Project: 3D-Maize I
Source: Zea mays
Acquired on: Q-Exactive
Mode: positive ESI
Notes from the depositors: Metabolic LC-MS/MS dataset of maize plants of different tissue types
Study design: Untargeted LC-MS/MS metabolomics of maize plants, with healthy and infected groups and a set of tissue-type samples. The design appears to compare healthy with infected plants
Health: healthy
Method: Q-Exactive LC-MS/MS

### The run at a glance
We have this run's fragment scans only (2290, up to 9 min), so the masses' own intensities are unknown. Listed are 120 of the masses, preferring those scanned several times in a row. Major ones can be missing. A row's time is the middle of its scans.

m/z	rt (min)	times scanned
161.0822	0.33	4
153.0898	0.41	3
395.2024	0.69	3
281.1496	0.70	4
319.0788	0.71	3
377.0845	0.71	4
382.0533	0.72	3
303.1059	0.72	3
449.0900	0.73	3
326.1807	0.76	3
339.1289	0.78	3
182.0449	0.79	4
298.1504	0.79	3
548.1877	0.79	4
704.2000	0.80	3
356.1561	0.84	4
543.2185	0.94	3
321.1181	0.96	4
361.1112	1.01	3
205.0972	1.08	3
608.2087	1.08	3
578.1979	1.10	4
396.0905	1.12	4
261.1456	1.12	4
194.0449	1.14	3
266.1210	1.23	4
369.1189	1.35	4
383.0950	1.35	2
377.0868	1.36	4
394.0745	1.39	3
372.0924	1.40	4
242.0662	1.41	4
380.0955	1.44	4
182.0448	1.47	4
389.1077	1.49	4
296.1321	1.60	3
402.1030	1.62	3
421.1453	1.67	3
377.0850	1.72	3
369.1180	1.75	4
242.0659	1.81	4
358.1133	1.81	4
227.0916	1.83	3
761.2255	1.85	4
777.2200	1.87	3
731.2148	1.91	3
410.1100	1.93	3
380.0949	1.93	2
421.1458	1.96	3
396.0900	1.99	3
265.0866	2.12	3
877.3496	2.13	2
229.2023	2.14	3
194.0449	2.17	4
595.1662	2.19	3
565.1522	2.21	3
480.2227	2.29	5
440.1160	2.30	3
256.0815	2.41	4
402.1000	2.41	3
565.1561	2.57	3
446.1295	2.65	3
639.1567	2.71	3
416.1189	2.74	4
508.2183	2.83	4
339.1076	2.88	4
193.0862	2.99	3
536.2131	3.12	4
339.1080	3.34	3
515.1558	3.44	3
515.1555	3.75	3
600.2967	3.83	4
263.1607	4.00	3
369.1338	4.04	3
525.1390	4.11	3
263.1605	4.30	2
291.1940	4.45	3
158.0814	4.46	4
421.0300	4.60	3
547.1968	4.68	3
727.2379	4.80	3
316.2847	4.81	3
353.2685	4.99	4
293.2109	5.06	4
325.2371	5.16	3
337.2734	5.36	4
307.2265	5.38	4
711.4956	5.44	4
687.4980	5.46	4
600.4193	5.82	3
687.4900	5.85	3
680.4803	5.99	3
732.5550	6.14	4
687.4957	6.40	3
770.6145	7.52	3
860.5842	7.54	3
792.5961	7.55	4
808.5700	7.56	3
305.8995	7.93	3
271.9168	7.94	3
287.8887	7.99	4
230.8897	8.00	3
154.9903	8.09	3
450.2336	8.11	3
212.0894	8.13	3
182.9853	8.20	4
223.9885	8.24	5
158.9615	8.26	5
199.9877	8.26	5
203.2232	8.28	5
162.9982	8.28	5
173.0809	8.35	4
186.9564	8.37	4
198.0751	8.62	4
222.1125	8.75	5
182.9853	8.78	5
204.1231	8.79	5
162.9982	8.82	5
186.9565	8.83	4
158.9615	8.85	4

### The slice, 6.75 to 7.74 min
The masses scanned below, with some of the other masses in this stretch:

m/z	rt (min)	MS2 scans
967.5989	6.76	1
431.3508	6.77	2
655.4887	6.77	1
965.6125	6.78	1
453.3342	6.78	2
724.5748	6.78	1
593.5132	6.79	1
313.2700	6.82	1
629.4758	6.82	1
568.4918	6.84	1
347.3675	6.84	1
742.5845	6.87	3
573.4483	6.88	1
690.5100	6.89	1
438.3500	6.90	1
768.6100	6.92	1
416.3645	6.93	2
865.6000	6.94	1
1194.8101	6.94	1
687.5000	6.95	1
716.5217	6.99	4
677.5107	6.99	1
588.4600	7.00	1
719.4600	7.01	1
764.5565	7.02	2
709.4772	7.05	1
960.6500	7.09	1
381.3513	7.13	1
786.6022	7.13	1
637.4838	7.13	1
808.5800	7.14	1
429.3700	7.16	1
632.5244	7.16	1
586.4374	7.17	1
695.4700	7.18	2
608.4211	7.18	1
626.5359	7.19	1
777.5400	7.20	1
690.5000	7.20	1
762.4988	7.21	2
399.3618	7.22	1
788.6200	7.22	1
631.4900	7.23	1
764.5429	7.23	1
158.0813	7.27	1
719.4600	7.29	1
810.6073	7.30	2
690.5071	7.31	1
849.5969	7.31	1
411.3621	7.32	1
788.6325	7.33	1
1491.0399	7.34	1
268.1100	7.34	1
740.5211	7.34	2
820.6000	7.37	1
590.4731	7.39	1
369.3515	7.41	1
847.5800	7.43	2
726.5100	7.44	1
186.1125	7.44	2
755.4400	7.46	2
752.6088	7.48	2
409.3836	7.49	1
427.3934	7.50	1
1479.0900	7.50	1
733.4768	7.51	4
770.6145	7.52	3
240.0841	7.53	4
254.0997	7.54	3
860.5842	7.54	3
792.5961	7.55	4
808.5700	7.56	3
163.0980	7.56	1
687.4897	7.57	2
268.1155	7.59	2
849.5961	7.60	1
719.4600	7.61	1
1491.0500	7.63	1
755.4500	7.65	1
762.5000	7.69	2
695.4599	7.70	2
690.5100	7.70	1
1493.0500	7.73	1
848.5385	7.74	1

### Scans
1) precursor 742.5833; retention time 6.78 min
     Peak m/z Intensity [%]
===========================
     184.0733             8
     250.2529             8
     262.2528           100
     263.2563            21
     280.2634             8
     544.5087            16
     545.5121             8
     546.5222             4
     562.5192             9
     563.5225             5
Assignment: [M+H]+ of HexCer 36:2;O3, C42H79NO9. Confidence 0.97.
Fragment ions: 250.2529: C17H32N+; 262.2528: C18H32N+; 280.2634: C18H34NO+; 544.5087: C36H66NO2+; 562.5192: C36H68NO3+; 563.5225: C40H67O+

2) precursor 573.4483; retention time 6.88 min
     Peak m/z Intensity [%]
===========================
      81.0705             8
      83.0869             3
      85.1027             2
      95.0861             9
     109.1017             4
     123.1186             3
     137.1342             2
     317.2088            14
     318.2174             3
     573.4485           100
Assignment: Tentative composition C34H62NaO5+. A better scan would help confirm this. Confidence 0.73.
Fragment ions: 81.0705: C6H9+; 95.0861: C7H11+; 109.1017: C8H13+; 317.2088: C18H30NaO3+; 573.4485: C34H62NaO5+ precursor

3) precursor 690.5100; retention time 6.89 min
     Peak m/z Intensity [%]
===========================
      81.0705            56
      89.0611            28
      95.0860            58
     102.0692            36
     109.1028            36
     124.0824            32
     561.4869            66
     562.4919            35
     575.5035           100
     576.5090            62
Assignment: Composition C37H73NO8P+; not identified further.

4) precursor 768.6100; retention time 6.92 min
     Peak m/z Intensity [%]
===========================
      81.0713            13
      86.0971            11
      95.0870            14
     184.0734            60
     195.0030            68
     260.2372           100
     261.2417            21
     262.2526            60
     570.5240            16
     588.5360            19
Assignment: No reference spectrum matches. Formula: undetermined. Low-mass fragments fit 86.0971 C5H12N+.

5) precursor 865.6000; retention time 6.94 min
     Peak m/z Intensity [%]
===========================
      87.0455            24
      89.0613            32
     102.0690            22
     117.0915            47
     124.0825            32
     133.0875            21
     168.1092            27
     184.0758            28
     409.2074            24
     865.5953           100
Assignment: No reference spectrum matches. Formula: undetermined. Low-mass fragments fit 117.0915 C6H13O2+.

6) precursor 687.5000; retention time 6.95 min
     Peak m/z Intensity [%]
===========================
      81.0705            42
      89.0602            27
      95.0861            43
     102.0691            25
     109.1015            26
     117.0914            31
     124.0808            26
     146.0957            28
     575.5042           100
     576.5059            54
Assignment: Tentative composition C34H67N6O8+. This spectrum alone may not be enough to confirm it. Confidence 0.63.
Fragment ions: 81.0705: C6H9+; 95.0861: C7H11+; 109.1015: C8H13+; 117.0914: C6H13O2+; 575.5042: C33H63N6O2+

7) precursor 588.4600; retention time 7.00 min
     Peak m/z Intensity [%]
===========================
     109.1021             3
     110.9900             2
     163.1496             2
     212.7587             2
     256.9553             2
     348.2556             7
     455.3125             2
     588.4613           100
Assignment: Tentative composition C34H63NNaO5+. Confidence 0.60.
Chance of each structure for C34H63NO5 [M+Na]+: 0.46 CC(C)CCCCCCCC=CCCC(=O)OC(CCCCCCCCCCCC(C)C)CC(=O)NCC(=O)O; 0.54 none of these
Fragment ions: 109.1021: C8H13+; 163.1496: C12H19+; 348.2556: C21H34NO3+; 588.4613: C34H63NNaO5+ precursor

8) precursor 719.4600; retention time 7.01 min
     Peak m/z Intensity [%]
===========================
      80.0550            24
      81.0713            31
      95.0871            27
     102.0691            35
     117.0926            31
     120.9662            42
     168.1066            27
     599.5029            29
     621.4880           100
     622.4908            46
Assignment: Tentative composition C39H69NaO8P+. This ion alone may not settle the call.

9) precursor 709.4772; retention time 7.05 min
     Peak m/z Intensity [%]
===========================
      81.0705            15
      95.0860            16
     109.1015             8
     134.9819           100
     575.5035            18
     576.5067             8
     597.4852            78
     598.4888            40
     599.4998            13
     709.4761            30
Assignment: C38H71NaO8P+; most likely C38H71O8P as [M+Na]+. No structure assigned. Confidence 0.99.
Chance of each structure for C38H71O8P [M+Na]+: 0.21 CCCCCC=CCC=CCCCCCCCC(=O)OC(COC(=O)CCCCCCCCCCCCCCC)COP(=O)(O)OC; 0.04 CCCC=CCC=CCCCCCCCC(=O)OC(COC(=O)CCCCCCCCCCCCCCCCC)COP(=O)(O)OC; 0.03 CCCCCC=CCC=CCCCCCCCCCC(=O)OC(COC(=O)CCCCCCCCCCCCC)COP(=O)(O)OC; 0.03 CCCCCCC=CCC=CCCCCCCCC(=O)OC(COC(=O)CCCCCCCCCCCCCC)COP(=O)(O)OC; 0.69 none of these
Fragment ions: 81.0705: C6H9+; 95.0860: C7H11+; 109.1015: C8H13+; 134.9819: CH5NaO4P+; 709.4761: C38H71NaO8P+ precursor

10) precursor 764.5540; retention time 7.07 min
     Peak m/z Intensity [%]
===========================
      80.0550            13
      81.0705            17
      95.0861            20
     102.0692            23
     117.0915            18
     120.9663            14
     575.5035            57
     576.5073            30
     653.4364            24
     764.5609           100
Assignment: Tentative composition C42H80NNaO7P+. This ion alone may not settle the call.

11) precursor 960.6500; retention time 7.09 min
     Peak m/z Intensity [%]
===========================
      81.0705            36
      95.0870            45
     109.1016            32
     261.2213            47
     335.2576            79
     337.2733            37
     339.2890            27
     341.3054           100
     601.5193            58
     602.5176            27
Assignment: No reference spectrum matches. Formula: undetermined. Low-mass fragments fit 109.1016 C8H13+, 81.0705 C6H9+.

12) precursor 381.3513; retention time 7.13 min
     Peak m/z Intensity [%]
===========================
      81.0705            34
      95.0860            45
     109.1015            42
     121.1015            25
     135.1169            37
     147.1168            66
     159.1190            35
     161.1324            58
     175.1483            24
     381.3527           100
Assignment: C28H45+; most likely C28H46O as [M+H-H2O]+. No structure assigned. Confidence 0.70. Class: Steroids and steroid derivatives.
Chance of each structure for C28H46O [M+H-H2O]+: 0.12 24-Methylenecholesterol, C=C(CCC(C)C1CCC2C3CC=C4CC(O)CCC4(C)C3CCC12C)C(C)C; 0.88 none of these
Fragment ions: 81.0705: C6H9+; 95.0860: C7H11+; 109.1015: C8H13+; 121.1015: C9H13+; 135.1169: C10H15+; 147.1168: C11H15+; 161.1324: C12H17+; 175.1483: C13H19+; 381.3527: C28H45+ precursor

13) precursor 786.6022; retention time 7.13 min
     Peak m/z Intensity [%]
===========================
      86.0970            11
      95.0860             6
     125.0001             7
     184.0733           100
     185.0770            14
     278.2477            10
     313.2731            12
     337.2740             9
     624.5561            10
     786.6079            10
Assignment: Level 3: PC 36:2 | C44H84NO8P | [M+H]+.
Fragment ions: 86.0970: C5H12N+; 95.0860: C7H11+; 125.0001: C2H6O4P+; 184.0733: C5H15NO4P+; 278.2477: C18H32NO+; 337.2740: C21H37O3+; 624.5561: C38H74NO5+; 786.6079: C44H85NO8P+ precursor

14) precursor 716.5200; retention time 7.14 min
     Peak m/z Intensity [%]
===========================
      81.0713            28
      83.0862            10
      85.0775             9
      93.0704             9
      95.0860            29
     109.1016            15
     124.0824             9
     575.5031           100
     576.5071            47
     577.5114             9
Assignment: phosphatidylethanolamine; PE 34:2; C39H74NO8P; [M+H]+. Only the total of carbons and double bonds is known.
Fragment ions: 83.0862: C6H11+; 93.0704: C7H9+; 95.0860: C7H11+; 109.1016: C8H13+; 575.5031: C37H67O4+

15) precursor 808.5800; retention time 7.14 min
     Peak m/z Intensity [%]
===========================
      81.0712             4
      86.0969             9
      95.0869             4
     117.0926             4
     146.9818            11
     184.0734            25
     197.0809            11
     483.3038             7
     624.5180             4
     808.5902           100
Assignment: Tentative composition C44H84NNaO8P+. Confidence 0.75. Class: Glycerophospholipids. A better scan would help confirm this.
Fragment ions: 86.0969: C5H12N+; 146.9818: C2H5NaO4P+; 197.0809: C10H13O4+; 808.5902: C44H84NNaO8P+ precursor

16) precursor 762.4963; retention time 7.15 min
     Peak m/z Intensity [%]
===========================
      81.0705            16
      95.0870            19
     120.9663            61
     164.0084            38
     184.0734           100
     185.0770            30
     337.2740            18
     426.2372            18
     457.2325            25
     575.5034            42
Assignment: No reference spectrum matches. Formula: undetermined. Low-mass fragments fit 81.0705 C6H9+.

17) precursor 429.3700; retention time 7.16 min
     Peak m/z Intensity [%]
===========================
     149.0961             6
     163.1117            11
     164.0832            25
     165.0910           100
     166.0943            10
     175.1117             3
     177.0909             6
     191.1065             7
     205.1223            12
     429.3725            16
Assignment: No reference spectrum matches. Tentative formulas, best first: C24H49N2O4+ 0.22.

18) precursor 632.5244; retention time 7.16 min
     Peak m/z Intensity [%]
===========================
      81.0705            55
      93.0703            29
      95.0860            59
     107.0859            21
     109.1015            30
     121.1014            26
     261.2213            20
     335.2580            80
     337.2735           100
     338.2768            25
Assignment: diacylglycerol; DG 18:2_18:3; C39H66O5; [M+NH4]+.
Fragment ions: 81.0705: C6H9+; 93.0703: C7H9+; 95.0860: C7H11+; 107.0859: C8H11+; 109.1015: C8H13+; 121.1014: C9H13+; 261.2213: C18H29O+; 335.2580: C21H35O3+; 337.2735: C21H37O3+

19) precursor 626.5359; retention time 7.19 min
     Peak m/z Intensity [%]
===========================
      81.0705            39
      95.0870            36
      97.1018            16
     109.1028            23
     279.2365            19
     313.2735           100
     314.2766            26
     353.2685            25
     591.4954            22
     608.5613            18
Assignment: Tentative composition C37H72NO6+.
Fragment ions: 81.0705: C6H9+; 97.1018: C7H13+; 313.2735: C19H37O3+; 353.2685: C21H37O4+

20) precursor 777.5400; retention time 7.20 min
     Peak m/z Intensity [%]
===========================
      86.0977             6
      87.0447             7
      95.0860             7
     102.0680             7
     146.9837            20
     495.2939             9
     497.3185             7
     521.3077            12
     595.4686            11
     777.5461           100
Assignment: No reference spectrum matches. Formula: undetermined. Low-mass fragments fit 95.0860 C7H11+, 87.0447 C4H7O2+.

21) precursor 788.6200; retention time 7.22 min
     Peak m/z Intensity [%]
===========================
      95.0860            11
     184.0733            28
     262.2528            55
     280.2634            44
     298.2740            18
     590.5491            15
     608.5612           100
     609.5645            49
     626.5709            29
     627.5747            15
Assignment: C44H86NO10+; most likely C44H85NO10 as [M+H]+. No structure assigned. Confidence 0.98. Class: Fatty Acyls.
Fragment ions: 95.0860: C7H11+; 262.2528: C18H32N+; 280.2634: C18H34NO+; 298.2740: C18H36NO2+; 608.5612: C38H74NO4+; 627.5747: C42H75O3+

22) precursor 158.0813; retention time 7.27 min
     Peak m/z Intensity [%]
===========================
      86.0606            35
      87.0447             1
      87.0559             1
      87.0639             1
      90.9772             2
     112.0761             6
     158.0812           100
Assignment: Composition C7H12NO3+; not identified further. Confidence 1.00.
Fragment ions: 86.0606: C4H8NO+ (loss of C3H4O2); 112.0761: C6H10NO+ (loss of CH2O2); 158.0812: C7H12NO3+ precursor

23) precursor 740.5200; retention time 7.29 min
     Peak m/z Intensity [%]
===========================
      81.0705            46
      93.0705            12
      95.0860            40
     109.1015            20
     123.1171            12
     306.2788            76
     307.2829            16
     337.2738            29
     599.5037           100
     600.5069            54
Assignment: Composition C41H75NO8P+; not identified further. Confidence 1.00. Class: Glycerophospholipids.
Fragment ions: 81.0705: C6H9+; 93.0705: C7H9+; 95.0860: C7H11+; 109.1015: C8H13+; 123.1171: C9H15+; 306.2788: C20H36NO+; 337.2738: C21H37O3+; 599.5037: C39H67O4+

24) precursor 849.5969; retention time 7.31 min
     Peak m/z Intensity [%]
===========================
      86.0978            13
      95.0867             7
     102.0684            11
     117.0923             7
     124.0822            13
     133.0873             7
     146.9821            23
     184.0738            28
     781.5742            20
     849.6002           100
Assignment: C44H86N2O11P+; most likely C44H82NO11P as [M+NH4]+. No structure assigned. Confidence 0.75.
Chance of each structure for C44H82NO11P [M+NH4]+: 0.21 p-isopgf2-pc, CCCCCCCCCCCCCCCC(=O)OCC(COP(=O)([O-])OCC[N+](C)(C)C)OC(=O)CCCC=CCC1C(O)CC(O)C1C=CC(O)CCCCC; 0.05 CCC=CCC(O)C=CC1OC(O)CC(O)C1CC=CCCCC(=O)OC(COCCCCCCCCCCCCCCCC)COP(=O)([O-])OCC[N+](C)(C)C; 0.03 CCCCCCCCCCCCCCC=COC(COC(=O)CCCCC(=O)CC1C(O)CC(O)C1C=CC(O)CCCCC)COP(=O)([O-])OCC[N+](C)(C)C; 0.71 none of these
Fragment ions: 95.0867: C7H11+; 117.0923: C6H13O2+; 184.0738: C5H15NO4P+; 781.5742: C40H82N2O10P+ (loss of C4H4O); 849.6002: C44H86N2O11P+ precursor

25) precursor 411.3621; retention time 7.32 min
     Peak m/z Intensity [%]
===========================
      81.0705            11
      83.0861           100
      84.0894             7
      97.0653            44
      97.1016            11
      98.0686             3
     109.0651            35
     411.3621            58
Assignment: C29H47O+; most likely C29H46O as [M+H]+. No structure assigned. Confidence 0.99. Class: Steroids and steroid derivatives.
Chance of each structure for C29H46O [M+H]+: 0.49 Stigmasta-4,22-dien-3-one, CCC(C=CC(C)C1CCC2C3CCC4=CC(=O)CCC4(C)C3CCC12C)C(C)C; 0.04 C=C(C)C(C)(C)CCC(C)C1CCC2C3CCC4=CC(=O)CCC4(C)C3CCC12C; 0.04 CCC(=CCC(C)C)C(C)C1CCC2C3CCC4=CC(=O)CCC4(C)C3CCC12C; 0.43 none of these
Fragment ions: 81.0705: C6H9+; 83.0861: C6H11+; 97.0653: C6H9O+; 97.1016: C7H13+; 109.0651: C7H9O+; 411.3621: C29H47O+ precursor

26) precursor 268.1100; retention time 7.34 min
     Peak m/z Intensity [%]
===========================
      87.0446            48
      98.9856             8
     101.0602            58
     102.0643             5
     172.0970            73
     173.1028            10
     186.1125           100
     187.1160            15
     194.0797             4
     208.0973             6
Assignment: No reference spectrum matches. Tentative formulas, best first: C13H19NO3P+ 0.10. Low-mass fragments fit 101.0602 C5H9O2+, 87.0446 C4H7O2+.

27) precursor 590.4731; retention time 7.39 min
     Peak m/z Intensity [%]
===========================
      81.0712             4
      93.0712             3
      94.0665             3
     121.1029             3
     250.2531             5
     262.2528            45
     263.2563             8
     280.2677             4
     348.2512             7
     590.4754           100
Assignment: C34H65NNaO5+; most likely C34H65NO5 as [M+Na]+. No structure assigned. This ion alone may not settle the call. Confidence 0.72.
Fragment ions: 250.2531: C17H32N+; 262.2528: C18H32N+; 348.2512: C19H35NNaO3+; 590.4754: C34H65NNaO5+ precursor

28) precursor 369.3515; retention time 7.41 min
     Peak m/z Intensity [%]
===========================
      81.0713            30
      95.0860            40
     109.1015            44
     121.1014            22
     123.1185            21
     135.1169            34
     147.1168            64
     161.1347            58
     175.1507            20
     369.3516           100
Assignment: Tentatively 5-beta-cholestan-3-beta,6-beta-diol, CC(C)CCCC(C)C1CCC2C3CC(O)C4CC(O)CCC4(C)C3CCC12C or a related isomer (C27H48O2, [M+H-2H2O]+). Confidence 0.68. Class: Steroids and steroid derivatives.
Fragment ions: 95.0860: C7H11+; 109.1015: C8H13+; 121.1014: C9H13+; 135.1169: C10H15+; 147.1168: C11H15+; 369.3516: C27H45+ precursor

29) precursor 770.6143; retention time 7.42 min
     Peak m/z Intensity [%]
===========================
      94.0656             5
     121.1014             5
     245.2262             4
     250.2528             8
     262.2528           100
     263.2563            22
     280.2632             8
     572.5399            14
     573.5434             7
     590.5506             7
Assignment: C44H84NO9+; most likely C44H83NO9 as [M+H]+. No structure assigned. Confidence 0.98.
Fragment ions: 94.0656: C6H8N+; 121.1014: C9H13+; 245.2262: C18H29+; 250.2528: C17H32N+; 262.2528: C18H32N+; 280.2632: C18H34NO+; 572.5399: C38H70NO2+; 590.5506: C38H72NO3+

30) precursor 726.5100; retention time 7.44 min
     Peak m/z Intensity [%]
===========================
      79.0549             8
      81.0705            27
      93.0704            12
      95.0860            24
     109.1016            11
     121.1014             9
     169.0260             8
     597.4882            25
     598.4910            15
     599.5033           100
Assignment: Tentatively CCC=CCC=CCC=CCCCCCCCC(=O)OC(COC(=O)CCCCCCCC=CCC=CCCCCC)COP(=O)(O)OC or a related isomer (C40H69O8P, [M+NH4]+). Confidence 0.61. Class: Glycerophospholipids.
Fragment ions: 79.0549: C6H7+; 81.0705: C6H9+; 93.0704: C7H9+; 95.0860: C7H11+; 109.1016: C8H13+; 121.1014: C9H13+; 169.0260: C4H10O5P+; 599.5033: C39H67O4+

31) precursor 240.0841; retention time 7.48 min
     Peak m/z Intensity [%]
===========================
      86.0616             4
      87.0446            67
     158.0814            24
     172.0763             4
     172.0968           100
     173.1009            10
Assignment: C9H15NNaO5+; most likely C9H15NO5 as [M+Na]+. No structure assigned. Confidence 0.89. Class: Carboxylic acids and derivatives. This ion alone may not settle the call.
Fragment ions: 87.0446: C4H7O2+; 158.0814: C7H12NO3+ (loss of C2H3NaO2); 172.0968: C8H14NO3+ (loss of CHNaO2)

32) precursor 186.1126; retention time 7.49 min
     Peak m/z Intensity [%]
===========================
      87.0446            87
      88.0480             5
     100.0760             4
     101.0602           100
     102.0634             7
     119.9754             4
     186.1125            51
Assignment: Composition C9H16NO3+; not identified further. Confidence 0.99.
Fragment ions: 87.0446: C4H7O2+ (loss of C5H9NO); 100.0760: C5H10NO+ (loss of C4H6O2); 101.0602: C5H9O2+ (loss of C4H7NO); 186.1125: C9H16NO3+ precursor

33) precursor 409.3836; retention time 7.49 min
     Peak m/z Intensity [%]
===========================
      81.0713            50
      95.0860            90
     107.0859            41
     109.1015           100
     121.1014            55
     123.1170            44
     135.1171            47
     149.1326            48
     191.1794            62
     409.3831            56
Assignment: Composition C30H49+; not identified further. Confidence 1.00.
Fragment ions: 95.0860: C7H11+; 107.0859: C8H11+; 109.1015: C8H13+; 121.1014: C9H13+; 123.1170: C9H15+; 135.1171: C10H15+; 149.1326: C11H17+; 191.1794: C14H23+; 409.3831: C30H49+ precursor

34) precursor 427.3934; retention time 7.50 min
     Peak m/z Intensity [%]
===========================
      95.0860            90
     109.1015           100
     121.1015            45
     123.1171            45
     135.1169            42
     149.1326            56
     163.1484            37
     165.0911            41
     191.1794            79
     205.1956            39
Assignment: C30H51O+; most likely C30H50O as [M+H]+. No structure assigned. Confidence 0.94. Class: Prenol lipids.
Chance of each structure for C30H50O [M+H]+: 0.48 Friedelin, CC1C(=O)CCC2C1(C)CCC1C2(C)CCC2(C)C3CC(C)(C)CCC3(C)CCC12C; 0.08 Germanicol, CC1(C)C=C2C3CCC4C5(C)CCC(O)C(C)(C)C5CCC4(C)C3(C)CCC2(C)CC1; 0.05 CC1C(=O)CCC2C1(C)CCC1(C)C3(C)CCC4(C)CCC(C)(C)CC4C3CCC21C; 0.03 CC1CC(C)(C)CC2C1CCC1(C)C3CCC4(C)C(C)C(=O)CCC4C3(C)CCC21C; 0.36 none of these
Fragment ions: 95.0860: C7H11+; 109.1015: C8H13+; 121.1015: C9H13+; 123.1171: C9H15+; 135.1169: C10H15+; 149.1326: C11H17+; 163.1484: C12H19+; 191.1794: C14H23+; 205.1956: C15H25+

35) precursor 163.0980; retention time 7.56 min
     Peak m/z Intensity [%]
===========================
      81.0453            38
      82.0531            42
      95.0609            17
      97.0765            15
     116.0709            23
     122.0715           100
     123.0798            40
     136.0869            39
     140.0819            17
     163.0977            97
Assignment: Composition C8H11N4+; not identified further. Confidence 1.00.
Fragment ions: 81.0453: C4H5N2+ (loss of C4H6N2); 95.0609: C5H7N2+ (loss of C3H4N2); 97.0765: C5H9N2+ (loss of C3H2N2); 122.0715: C6H8N3+ (loss of C2H3N); 123.0798: C6H9N3+•; 136.0869: C7H10N3+ (loss of HCN); 163.0977: C8H11N4+ precursor

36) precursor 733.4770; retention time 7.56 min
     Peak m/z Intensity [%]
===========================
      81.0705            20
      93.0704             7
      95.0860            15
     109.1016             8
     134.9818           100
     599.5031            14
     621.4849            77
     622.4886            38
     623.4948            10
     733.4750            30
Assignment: Tentatively CCCCCC=CCC=CCCCCCCCC(=O)OCC(COP(=O)(O)OC)OC(=O)CCCCCCCC=CCC=CCCCCC or a related isomer (C40H71O8P, [M+Na]+). A better scan would help confirm this. Confidence 0.58.
Fragment ions: 81.0705: C6H9+; 93.0704: C7H9+; 95.0860: C7H11+; 109.1016: C8H13+; 134.9818: CH5NaO4P+; 733.4750: C40H71NaO8P+ precursor

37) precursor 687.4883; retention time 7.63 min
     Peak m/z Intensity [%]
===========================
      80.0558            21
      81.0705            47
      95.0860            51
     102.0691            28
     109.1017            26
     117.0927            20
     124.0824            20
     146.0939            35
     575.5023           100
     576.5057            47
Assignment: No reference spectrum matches. Formula: undetermined. Low-mass fragments fit 109.1017 C8H13+, 95.0860 C7H11+, 81.0705 C6H9+.

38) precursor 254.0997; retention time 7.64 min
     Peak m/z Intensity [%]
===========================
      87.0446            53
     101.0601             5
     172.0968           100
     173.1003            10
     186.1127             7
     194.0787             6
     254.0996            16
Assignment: [M+Na]+ of C10H17NO5; best candidate, uncertain: 2-[acetyl(2-acetyloxyethyl)amino]ethyl acetate, CC(=O)OCCN(CCOC(C)=O)C(C)=O. Confidence 0.65. Class: Carboxylic acids and derivatives.
Chance of each structure for C10H17NO5 [M+Na]+: 0.65 2-[acetyl(2-acetyloxyethyl)amino]ethyl acetate, CC(=O)OCCN(CCOC(C)=O)C(C)=O; 0.35 none of these
Fragment ions: 87.0446: C4H7O2+; 101.0601: C5H9O2+; 172.0968: C8H14NO3+ (loss of C2H3NaO2); 186.1127: C9H16NO3+ (loss of CHNaO2); 194.0787: C8H13NNaO3+ (loss of C2H4O2); 254.0996: C10H17NNaO5+ precursor

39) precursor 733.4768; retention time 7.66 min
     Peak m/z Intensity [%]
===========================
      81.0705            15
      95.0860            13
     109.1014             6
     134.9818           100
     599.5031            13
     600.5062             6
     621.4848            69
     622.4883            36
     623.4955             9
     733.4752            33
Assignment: Tentatively CCCCCC=CCC=CCCCCCCCC(=O)OCC(COP(=O)(O)OC)OC(=O)CCCCCCCC=CCC=CCCCCC or a related isomer (C40H71O8P, [M+Na]+). A better scan would help confirm this. Confidence 0.57.
Fragment ions: 81.0705: C6H9+; 95.0860: C7H11+; 109.1014: C8H13+; 134.9818: CH5NaO4P+; 733.4752: C40H71NaO8P+ precursor

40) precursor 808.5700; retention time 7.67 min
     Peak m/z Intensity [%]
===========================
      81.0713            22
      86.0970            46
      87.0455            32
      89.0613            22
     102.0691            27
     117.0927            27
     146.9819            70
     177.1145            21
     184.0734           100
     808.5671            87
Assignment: This mass peaks at the same time as that of scan 29, and the two masses fit one molecule, C44H83NO9, as [M+H]+ there and [M+K]+ here. From this scan alone: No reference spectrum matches. Formula: undetermined. Low-mass fragments fit 86.0970 C5H12N+.

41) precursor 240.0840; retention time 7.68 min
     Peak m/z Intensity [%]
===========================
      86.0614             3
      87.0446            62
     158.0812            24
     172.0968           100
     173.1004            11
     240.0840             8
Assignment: C9H15NNaO5+; most likely C9H15NO5 as [M+Na]+. No structure assigned. Confidence 0.89. Class: Carboxylic acids and derivatives. This ion alone may not settle the call.
Fragment ions: 87.0446: C4H7O2+; 158.0812: C7H12NO3+ (loss of C2H3NaO2); 172.0968: C8H14NO3+ (loss of CHNaO2); 240.0840: C9H15NNaO5+ precursor

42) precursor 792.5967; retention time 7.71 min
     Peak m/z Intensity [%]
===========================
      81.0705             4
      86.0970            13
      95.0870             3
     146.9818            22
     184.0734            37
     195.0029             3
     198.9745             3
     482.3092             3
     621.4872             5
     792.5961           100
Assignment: This mass peaks at the same time as that of scan 29, and together they fit one molecule, C44H83NO9, as [M+H]+ there and [M+Na]+ here. From this scan alone: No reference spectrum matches. Formula: undetermined. Low-mass fragments fit 86.0970 C5H12N+, 81.0705 C6H9+.

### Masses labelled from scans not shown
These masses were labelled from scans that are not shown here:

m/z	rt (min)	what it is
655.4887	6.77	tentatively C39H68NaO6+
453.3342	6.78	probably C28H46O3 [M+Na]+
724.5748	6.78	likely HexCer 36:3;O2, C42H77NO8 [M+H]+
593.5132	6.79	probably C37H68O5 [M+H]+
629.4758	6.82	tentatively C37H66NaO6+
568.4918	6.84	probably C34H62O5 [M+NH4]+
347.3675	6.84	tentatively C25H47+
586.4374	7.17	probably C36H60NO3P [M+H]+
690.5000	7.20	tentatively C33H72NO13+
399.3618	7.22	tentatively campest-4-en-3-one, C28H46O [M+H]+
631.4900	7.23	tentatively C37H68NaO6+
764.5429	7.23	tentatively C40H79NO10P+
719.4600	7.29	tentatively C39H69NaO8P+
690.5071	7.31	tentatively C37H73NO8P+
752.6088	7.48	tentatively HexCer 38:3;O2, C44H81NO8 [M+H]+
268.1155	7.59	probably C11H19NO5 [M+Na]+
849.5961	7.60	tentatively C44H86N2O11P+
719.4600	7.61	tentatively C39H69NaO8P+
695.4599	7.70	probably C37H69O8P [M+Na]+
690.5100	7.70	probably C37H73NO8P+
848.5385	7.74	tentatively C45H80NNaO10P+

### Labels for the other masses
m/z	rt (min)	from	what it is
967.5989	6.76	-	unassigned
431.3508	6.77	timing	probably [M+H]+ of the molecule that gives 453.3342 (C28H46O3)
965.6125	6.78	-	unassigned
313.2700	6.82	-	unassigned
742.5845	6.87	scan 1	HexCer 36:2;O3, C42H79NO9 [M+H]+
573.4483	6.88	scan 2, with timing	probably [M+Na]+ of the molecule that gives 568.4918 (C34H62O5)
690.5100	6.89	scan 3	probably C37H73NO8P+
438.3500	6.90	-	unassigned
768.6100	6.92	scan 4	unassigned
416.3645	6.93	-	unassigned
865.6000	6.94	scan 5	unassigned
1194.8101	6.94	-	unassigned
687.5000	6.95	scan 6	tentatively C34H67N6O8+
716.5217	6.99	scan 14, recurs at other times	PE 34:2, C39H74NO8P [M+H]+ (perhaps background, or a peak's tail)
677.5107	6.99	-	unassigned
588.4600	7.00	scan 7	tentatively C34H63NNaO5+
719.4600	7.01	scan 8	tentatively C39H69NaO8P+
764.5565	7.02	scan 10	tentatively C42H80NNaO7P+
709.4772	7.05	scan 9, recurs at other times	probably C38H71O8P [M+Na]+ (perhaps background, or a peak's tail)
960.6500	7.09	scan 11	unassigned
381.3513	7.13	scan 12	probably C28H46O [M+H-H2O]+
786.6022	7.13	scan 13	PC 36:2, C44H84NO8P [M+H]+
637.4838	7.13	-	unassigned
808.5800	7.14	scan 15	tentatively C44H84NNaO8P+
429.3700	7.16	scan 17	unassigned
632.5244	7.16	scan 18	DG 18:2_18:3, C39H66O5 [M+NH4]+
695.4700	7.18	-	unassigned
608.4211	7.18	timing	probably [M+Na]+ of the molecule that gives 586.4374 (C36H60NO3P)
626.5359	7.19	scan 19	tentatively C37H72NO6+
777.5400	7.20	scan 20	unassigned
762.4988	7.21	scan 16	unassigned
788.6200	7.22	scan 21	probably C44H85NO10 [M+H]+
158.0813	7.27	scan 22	C7H12NO3+
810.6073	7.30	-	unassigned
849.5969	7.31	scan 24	probably C44H82NO11P [M+NH4]+
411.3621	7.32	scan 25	probably C29H46O [M+H]+
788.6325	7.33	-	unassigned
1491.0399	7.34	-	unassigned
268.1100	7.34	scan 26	unassigned
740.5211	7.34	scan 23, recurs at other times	C41H75NO8P+ (perhaps background, or a peak's tail)
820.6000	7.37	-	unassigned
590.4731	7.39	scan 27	probably C34H65NO5 [M+Na]+
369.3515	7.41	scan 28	tentatively 5-beta-cholestan-3-beta,6-beta-diol or an isomer, C27H48O2 [M+H-2H2O]+
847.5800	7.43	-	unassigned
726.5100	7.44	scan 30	tentatively CCC=CCC=CCC=CCCCCCCCC(=O)OC(COC(=O)CCCCCCCC=CCC=CCCCCC)COP(=O)(O)OC or an isomer, C40H69O8P [M+NH4]+
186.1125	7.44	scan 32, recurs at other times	C9H16NO3+ (perhaps background, or a peak's tail)
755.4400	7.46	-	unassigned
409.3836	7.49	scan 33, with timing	probably [M+H-H2O]+ of the molecule that gives 427.3934 (C30H50O)
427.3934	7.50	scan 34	probably C30H50O [M+H]+
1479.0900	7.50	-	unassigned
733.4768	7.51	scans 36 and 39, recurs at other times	tentatively CCCCCC=CCC=CCCCCCCCC(=O)OCC(COP(=O)(O)OC)OC(=O)CCCCCCCC=CCC=CCCCCC or an isomer, C40H71O8P [M+Na]+ (perhaps background, or a peak's tail)
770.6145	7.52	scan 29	probably C44H83NO9 [M+H]+
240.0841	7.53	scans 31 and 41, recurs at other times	probably C9H15NO5 [M+Na]+ (perhaps background, or a peak's tail)
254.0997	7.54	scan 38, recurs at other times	tentatively 2-[acetyl(2-acetyloxyethyl)amino]ethyl acetate, C10H17NO5 [M+Na]+, usually a lab contaminant (perhaps background, or a peak's tail)
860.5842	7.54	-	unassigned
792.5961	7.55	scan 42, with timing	probably [M+Na]+ of the molecule that gives 770.6145 (C44H83NO9)
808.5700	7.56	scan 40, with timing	probably [M+K]+ of the molecule that gives 770.6145 (C44H83NO9)
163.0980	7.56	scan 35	C8H11N4+
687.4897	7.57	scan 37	unassigned
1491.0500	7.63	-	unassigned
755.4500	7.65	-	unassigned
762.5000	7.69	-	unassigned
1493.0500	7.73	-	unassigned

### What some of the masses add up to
- At 6.78 min, 2 masses probably come from one molecule, C28H46O3: 453.3342 [M+Na]+ and 431.3508 [M+H]+.
- At 6.84 min, 2 masses probably come from one molecule, C34H62O5: 568.4918 [M+NH4]+ and 573.4483 [M+Na]+.
- At 7.17 min, 2 masses probably come from one molecule, C36H60NO3P: 586.4374 [M+H]+ and 608.4211 [M+Na]+.
- At 7.50 min, 2 masses probably come from one molecule, C30H50O: 427.3934 [M+H]+ and 409.3836 [M+H-H2O]+.
- At 7.52 min, 3 masses probably come from one molecule, C44H83NO9: 770.6145 [M+H]+, 792.5961 [M+Na]+ and 808.5700 [M+K]+.